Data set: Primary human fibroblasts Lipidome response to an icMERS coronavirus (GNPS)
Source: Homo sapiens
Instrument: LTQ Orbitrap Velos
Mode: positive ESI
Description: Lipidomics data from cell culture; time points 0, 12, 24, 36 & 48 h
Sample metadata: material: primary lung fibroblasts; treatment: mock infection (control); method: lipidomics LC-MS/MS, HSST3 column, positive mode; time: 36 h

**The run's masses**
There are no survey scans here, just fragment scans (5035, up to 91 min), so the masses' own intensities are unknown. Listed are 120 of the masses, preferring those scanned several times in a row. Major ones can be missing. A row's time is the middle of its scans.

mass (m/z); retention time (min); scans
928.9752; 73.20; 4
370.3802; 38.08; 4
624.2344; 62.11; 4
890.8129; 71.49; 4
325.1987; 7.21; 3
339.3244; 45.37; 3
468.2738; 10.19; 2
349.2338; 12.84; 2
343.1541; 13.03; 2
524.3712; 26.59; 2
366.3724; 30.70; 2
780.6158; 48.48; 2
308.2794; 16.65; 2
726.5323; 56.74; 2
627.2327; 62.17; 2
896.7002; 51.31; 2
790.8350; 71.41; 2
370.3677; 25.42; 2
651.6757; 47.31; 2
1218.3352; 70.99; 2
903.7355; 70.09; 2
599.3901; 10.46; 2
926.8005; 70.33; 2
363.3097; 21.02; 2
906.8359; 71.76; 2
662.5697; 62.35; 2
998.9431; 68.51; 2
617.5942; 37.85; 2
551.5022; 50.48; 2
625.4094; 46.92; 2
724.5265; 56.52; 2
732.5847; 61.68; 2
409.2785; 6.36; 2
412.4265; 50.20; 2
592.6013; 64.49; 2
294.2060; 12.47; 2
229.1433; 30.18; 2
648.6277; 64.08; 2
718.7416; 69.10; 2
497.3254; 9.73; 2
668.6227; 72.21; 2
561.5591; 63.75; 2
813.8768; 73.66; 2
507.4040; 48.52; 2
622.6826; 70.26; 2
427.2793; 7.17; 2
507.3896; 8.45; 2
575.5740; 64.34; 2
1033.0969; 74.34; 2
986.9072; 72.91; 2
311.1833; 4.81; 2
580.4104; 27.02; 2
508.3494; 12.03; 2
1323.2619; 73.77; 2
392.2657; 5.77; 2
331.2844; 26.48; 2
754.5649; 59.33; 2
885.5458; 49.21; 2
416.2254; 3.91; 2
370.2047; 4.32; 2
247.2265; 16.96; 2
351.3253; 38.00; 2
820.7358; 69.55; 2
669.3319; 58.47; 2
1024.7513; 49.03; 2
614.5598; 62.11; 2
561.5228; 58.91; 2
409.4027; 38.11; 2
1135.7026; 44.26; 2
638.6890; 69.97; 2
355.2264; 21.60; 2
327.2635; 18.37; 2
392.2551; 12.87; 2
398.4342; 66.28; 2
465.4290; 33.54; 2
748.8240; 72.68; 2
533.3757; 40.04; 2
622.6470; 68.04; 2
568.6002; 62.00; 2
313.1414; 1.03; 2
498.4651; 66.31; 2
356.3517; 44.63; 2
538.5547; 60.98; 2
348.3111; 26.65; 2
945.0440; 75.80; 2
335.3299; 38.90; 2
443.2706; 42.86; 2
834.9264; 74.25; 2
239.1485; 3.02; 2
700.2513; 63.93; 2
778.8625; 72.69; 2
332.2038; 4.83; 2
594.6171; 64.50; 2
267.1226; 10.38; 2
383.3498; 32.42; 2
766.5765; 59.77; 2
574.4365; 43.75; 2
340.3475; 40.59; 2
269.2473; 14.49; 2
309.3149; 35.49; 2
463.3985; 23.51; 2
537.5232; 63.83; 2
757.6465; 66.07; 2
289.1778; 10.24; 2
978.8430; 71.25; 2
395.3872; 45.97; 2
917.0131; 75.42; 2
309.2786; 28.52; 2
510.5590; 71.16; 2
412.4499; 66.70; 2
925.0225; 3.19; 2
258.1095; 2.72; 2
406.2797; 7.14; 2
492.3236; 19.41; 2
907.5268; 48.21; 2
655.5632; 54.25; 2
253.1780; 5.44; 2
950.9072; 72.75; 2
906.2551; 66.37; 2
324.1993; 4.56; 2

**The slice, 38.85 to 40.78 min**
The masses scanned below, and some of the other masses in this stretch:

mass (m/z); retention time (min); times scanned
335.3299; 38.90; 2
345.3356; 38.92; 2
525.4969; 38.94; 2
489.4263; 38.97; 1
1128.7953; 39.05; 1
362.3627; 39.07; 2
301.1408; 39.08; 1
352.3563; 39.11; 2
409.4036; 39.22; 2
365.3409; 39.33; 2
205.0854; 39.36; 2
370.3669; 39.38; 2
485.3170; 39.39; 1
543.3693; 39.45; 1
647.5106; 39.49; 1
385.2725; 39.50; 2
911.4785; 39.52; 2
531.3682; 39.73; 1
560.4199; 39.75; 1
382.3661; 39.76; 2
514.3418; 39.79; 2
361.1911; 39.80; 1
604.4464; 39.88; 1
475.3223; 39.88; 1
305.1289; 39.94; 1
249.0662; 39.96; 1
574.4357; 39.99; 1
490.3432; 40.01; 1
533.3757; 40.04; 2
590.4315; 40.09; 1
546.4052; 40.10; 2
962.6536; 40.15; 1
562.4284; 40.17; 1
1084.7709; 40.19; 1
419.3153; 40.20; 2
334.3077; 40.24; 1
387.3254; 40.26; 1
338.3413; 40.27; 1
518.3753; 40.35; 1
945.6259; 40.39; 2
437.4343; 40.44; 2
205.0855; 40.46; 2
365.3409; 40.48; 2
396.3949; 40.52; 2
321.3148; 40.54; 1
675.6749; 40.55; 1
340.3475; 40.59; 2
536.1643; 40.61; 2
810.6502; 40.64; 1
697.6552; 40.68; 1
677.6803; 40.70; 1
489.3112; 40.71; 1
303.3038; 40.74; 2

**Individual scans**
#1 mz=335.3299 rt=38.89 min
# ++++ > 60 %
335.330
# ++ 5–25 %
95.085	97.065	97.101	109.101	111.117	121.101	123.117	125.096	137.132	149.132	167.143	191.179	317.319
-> Assigned ions: 123.117 C9H15+, 109.101 C8H13+. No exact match. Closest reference: Lactobacillic acid, CCCCCCC1CC1CCCCCCCCCC(=O)O ([M+H-H2O]+ 279.2682), shifted by +56.0626 (+C4H8). That gives C23H43O+. The formula is firmer than the structure.

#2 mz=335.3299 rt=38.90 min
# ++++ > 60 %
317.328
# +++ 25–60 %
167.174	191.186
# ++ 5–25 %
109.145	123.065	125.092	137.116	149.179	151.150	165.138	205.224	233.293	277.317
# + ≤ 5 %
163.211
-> The ion is C23H43O+. A better scan would help confirm this. Some main peaks are unassigned, so the spectrum may be mixed.

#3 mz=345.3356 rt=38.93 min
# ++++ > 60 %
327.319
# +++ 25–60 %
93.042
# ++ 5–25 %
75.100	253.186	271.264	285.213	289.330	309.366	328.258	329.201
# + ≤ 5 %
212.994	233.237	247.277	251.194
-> Tentative composition C21H45O3+. Some main peaks are unassigned, so the spectrum may be mixed.

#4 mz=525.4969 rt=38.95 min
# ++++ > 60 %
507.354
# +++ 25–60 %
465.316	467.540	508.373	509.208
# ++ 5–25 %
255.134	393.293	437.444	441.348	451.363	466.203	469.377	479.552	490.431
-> Tentative composition C32H65N2O3+. A better scan would help confirm this.

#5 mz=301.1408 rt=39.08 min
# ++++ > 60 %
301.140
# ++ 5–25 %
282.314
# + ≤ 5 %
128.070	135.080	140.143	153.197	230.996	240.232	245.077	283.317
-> The ion is C16H22NaO4+. Another ion of the same compound would help confirm this.

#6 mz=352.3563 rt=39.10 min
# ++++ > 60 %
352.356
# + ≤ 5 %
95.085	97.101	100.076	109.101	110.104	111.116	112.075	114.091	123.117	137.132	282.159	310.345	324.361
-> Assigned product ions: 109.101 C8H13+, 97.101 C7H13+. Tentative composition C23H46NO+. Estimated probability 0.80.

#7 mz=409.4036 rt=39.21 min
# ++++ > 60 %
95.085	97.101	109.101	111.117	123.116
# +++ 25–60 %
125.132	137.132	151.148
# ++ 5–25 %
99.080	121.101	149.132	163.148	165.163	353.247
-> Assigned ions: 123.116 C9H15+, 109.101 C8H13+. C27H53O2+; most likely C27H52O2 as [M+H]+. No structure assigned. Estimated probability 0.94.

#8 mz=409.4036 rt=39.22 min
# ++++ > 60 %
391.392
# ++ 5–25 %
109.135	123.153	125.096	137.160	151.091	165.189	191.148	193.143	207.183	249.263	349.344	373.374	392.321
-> Fragment formulas: 391.392 C27H51O+, 349.344 C24H45O+, 125.096 C8H13O+. Tentative composition C27H53O2+. Estimated probability 0.66.

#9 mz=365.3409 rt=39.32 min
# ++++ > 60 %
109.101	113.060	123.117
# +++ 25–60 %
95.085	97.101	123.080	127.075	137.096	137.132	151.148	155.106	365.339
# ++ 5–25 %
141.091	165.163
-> Fragments: 113.060 C6H9O2+, 109.101 C8H13+. The ion is C24H45O2+. Estimated probability 0.96.

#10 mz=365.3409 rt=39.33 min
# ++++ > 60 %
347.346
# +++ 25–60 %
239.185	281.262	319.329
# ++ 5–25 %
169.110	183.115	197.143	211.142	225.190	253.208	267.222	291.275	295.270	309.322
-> The ion is C24H45O2+. A better scan would help confirm this. Some main peaks are unassigned, so the spectrum may be mixed.

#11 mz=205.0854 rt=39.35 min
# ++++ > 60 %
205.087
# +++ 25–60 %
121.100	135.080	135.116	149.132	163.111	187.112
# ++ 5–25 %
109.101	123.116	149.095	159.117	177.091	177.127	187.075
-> Assigned ions: 177.091 C11H13O2+, 149.095 C10H13O+, 135.080 C9H11O+, 121.100 C9H13+. The ion is C12H13O3+.

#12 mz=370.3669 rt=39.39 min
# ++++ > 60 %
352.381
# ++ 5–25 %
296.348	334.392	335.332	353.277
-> Tentative composition C23H48NO2+. A better scan would help confirm this. Some main peaks are unassigned, so the spectrum may be mixed.

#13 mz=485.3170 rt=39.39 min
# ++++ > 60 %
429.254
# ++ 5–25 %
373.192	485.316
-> Fragment formulas: 429.254 C26H38O3P+, 373.192 C22H30O3P+. Tentative composition C30H46O3P+. Estimated probability 0.60. Class: Benzene and substituted derivatives.

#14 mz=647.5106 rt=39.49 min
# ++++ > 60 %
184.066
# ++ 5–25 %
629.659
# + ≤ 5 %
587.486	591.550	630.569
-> Probably SM 30:1;O2, C35H71N2O6P, as [M+H]+. Estimated probability 0.77.

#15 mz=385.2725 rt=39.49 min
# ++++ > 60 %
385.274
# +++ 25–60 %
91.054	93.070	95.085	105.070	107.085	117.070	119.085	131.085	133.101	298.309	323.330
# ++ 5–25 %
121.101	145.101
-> Assigned ions: 119.085 C9H11+, 93.070 C7H9+, 91.054 C7H7+. The ion is C25H37O3+. Estimated probability 1.00.

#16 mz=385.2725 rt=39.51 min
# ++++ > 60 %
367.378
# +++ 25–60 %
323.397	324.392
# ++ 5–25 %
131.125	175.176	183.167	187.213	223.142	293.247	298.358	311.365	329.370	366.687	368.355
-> The ion is C25H37O3+. A better scan would help confirm this. Some main peaks are unassigned, so the spectrum may be mixed.

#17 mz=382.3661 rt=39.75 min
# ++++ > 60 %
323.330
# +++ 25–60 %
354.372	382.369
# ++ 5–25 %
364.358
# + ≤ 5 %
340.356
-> Assigned ions: 364.358 C24H46NO+, 354.372 C23H48NO+, 323.330 C22H43O+. C24H48NO2+; most likely C24H47NO2 as [M+H]+. No structure assigned. Estimated probability 0.94.

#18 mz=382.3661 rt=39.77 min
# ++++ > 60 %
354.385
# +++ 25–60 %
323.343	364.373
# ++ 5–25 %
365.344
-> Tentative composition C24H48NO2+. A better scan would help confirm this. Some main peaks are unassigned, so the spectrum may be mixed.

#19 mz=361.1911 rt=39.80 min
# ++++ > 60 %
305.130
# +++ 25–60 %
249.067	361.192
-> Fragment formulas: 305.130 C17H22O3P+, 249.067 C13H14O3P+. C21H30O3P+; most likely C21H29O3P as [M+H]+. No structure assigned. Estimated probability 0.70. Class: Benzene and substituted derivatives.
Structure candidates for C21H29O3P [M+H]+, most likely first: CC(C)(C)c1ccc(OP(C)(=O)Oc2ccc(C(C)(C)C)cc2)cc1 (20%) | CC(C)(C)c1ccccc1OP(C)(=O)Oc1ccccc1C(C)(C)C (in silico) (4%) | something else (76%)

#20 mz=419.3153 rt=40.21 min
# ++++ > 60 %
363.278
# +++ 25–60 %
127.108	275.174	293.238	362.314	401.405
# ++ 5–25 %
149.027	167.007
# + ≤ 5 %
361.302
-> Tentative composition C26H43O4+. A better scan would help confirm this. Some main peaks are unassigned, so the spectrum may be mixed.

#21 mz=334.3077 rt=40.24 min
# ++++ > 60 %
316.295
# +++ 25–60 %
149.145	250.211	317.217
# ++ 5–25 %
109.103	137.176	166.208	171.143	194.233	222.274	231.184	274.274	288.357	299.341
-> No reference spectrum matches. No confident formula.

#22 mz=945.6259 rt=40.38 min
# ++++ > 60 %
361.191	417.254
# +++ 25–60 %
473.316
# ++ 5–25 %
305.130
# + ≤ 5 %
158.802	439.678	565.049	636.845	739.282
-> Tentative composition C58H91O6P2+. Estimated probability 0.65. Class: Benzene and substituted derivatives.
Structure candidates for C29H45O3P [2M+H]+, most likely first: bis(2,4-ditert-butylphenyl) methyl phosphite, COP(Oc1ccc(C(C)(C)C)cc1C(C)(C)C)Oc1ccc(C(C)(C)C)cc1C(C)(C)C (29%) | CC(C)(C)c1ccc(OP(C)(=O)Oc2ccc(C(C)(C)C)cc2C(C)(C)C)c(C(C)(C)C)c1 (11%) | something else (60%)

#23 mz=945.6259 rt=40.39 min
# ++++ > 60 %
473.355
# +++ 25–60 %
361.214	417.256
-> Tentative composition C58H91O6P2+. Another ion of the same compound would help confirm this. Estimated probability 0.60.

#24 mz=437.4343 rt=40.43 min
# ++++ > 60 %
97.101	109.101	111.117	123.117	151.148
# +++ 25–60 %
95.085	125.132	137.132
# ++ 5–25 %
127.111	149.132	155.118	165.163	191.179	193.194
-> Fragments: 111.117 C8H15+, 109.101 C8H13+. C29H57O2+; most likely C29H56O2 as [M+H]+. No structure assigned. Estimated probability 0.86.

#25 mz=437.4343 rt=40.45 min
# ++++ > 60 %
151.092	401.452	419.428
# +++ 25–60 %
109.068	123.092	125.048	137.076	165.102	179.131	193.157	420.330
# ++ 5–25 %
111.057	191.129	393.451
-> Tentative composition C29H57O2+. Some main peaks are unassigned, so the spectrum may be mixed.

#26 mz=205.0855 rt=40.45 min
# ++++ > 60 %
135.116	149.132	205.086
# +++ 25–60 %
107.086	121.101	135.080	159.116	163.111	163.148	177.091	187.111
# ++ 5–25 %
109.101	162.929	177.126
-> Peaks explained: 177.091 C11H13O2+, 135.080 C9H11O+, 121.101 C9H13+, 107.086 C8H11+. The ion is C12H13O3+.

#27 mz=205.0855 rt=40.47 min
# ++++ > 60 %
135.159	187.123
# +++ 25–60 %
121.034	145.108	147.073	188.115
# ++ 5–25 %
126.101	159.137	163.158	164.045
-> The ion is C12H13O3+. A better scan would help confirm this. Some main peaks are unassigned, so the spectrum may be mixed.

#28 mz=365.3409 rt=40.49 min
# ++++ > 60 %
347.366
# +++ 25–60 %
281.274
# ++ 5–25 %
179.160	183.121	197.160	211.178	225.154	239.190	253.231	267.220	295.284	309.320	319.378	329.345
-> The ion is C24H45O2+. A better scan would help confirm this. Some main peaks are unassigned, so the spectrum may be mixed.

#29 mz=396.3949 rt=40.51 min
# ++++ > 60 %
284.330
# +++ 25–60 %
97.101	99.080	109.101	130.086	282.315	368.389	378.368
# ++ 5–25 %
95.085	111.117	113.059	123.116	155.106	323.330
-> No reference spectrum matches. No confident formula. By mass alone: 123.116 C9H15+, 111.117 C8H15+, 109.101 C8H13+, 97.101 C7H13+, 95.085 C7H11+.

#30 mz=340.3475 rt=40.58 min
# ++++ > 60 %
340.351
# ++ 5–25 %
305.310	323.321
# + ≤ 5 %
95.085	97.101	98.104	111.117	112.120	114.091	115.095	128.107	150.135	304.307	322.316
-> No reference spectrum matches. No confident formula. Precursor loses NH3 to 323.321, H2O + NH3 to 305.310. By mass alone: 111.117 C8H15+, 97.101 C7H13+, 95.085 C7H11+.

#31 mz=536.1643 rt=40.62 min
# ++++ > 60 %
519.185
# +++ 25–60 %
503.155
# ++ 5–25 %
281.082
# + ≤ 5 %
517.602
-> Reads as siloxane background ion. A better scan would help confirm this. Estimated probability 0.93.

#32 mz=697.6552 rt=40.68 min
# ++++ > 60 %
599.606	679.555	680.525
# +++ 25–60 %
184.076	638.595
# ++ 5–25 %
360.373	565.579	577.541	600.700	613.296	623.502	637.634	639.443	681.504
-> Tentative composition C44H86N2NaO2+. Another ion of the same compound would help confirm this.

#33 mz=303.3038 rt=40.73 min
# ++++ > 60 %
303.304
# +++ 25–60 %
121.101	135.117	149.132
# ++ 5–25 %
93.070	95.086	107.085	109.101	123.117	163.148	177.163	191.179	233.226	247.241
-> Peaks explained: 135.117 C10H15+, 121.101 C9H13+. The ion is C22H39+. Estimated probability 1.00.
Structure candidates for C22H38 [M+H]+, most likely first: CCC=CCC=CCC=CCC=CCCCCCCCCC (in silico) (11%) | something else (89%)

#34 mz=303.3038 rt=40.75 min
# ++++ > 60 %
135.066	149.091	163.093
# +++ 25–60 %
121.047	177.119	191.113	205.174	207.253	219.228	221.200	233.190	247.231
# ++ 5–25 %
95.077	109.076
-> The ion is C22H39+. A better scan would help confirm this. Some main peaks are unassigned, so the spectrum may be mixed.

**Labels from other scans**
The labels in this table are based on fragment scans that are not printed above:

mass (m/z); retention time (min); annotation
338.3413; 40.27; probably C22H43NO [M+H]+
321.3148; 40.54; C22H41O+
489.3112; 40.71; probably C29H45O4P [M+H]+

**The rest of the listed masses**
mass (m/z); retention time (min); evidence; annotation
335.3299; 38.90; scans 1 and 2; C23H43O+
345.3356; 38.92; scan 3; tentatively C21H45O3+ (the spectrum may be mixed)
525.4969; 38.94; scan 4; tentatively C32H65N2O3+
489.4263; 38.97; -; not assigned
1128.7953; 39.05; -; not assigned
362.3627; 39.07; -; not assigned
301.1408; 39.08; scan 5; probably C16H22NaO4+
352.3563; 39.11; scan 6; tentatively C23H46NO+
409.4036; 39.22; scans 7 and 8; probably C27H52O2 [M+H]+
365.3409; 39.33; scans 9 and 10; C24H45O2+
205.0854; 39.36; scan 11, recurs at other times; probably C12H13O3+ (perhaps background, or a peak's tail)
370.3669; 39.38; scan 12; tentatively C23H48NO2+ (the spectrum may be mixed)
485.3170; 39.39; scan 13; tentatively C30H46O3P+
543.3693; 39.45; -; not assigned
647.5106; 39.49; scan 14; likely SM 30:1;O2, C35H71N2O6P [M+H]+
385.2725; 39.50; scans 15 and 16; C25H37O3+
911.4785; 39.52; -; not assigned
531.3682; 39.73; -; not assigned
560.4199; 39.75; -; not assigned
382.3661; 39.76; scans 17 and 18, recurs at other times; probably C24H47NO2 [M+H]+ (perhaps background, or a peak's tail)
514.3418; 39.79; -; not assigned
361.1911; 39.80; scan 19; probably C21H29O3P [M+H]+
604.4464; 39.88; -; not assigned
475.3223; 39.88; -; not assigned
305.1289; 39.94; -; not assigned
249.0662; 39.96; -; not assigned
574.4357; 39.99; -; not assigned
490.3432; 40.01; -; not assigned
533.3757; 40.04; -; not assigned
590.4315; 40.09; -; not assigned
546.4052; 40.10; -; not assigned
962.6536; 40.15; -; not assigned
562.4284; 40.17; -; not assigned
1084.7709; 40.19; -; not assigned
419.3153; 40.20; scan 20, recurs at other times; tentatively C26H43O4+ (the spectrum may be mixed) (perhaps background, or a peak's tail)
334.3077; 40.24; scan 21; not assigned
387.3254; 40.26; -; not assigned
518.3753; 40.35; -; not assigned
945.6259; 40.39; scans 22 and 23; tentatively C58H91O6P2+
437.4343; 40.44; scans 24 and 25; probably C29H56O2 [M+H]+
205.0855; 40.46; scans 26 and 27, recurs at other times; probably C12H13O3+ (perhaps background, or a peak's tail)
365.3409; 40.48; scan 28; probably C24H45O2+ (the spectrum may be mixed)
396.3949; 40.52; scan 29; not assigned
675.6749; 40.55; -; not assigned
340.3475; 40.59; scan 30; not assigned
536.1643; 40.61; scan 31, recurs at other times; probably a siloxane background ion (perhaps background, or a peak's tail)
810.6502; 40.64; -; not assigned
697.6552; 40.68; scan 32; tentatively C44H86N2NaO2+
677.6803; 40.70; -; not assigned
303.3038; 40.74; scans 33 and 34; C22H39+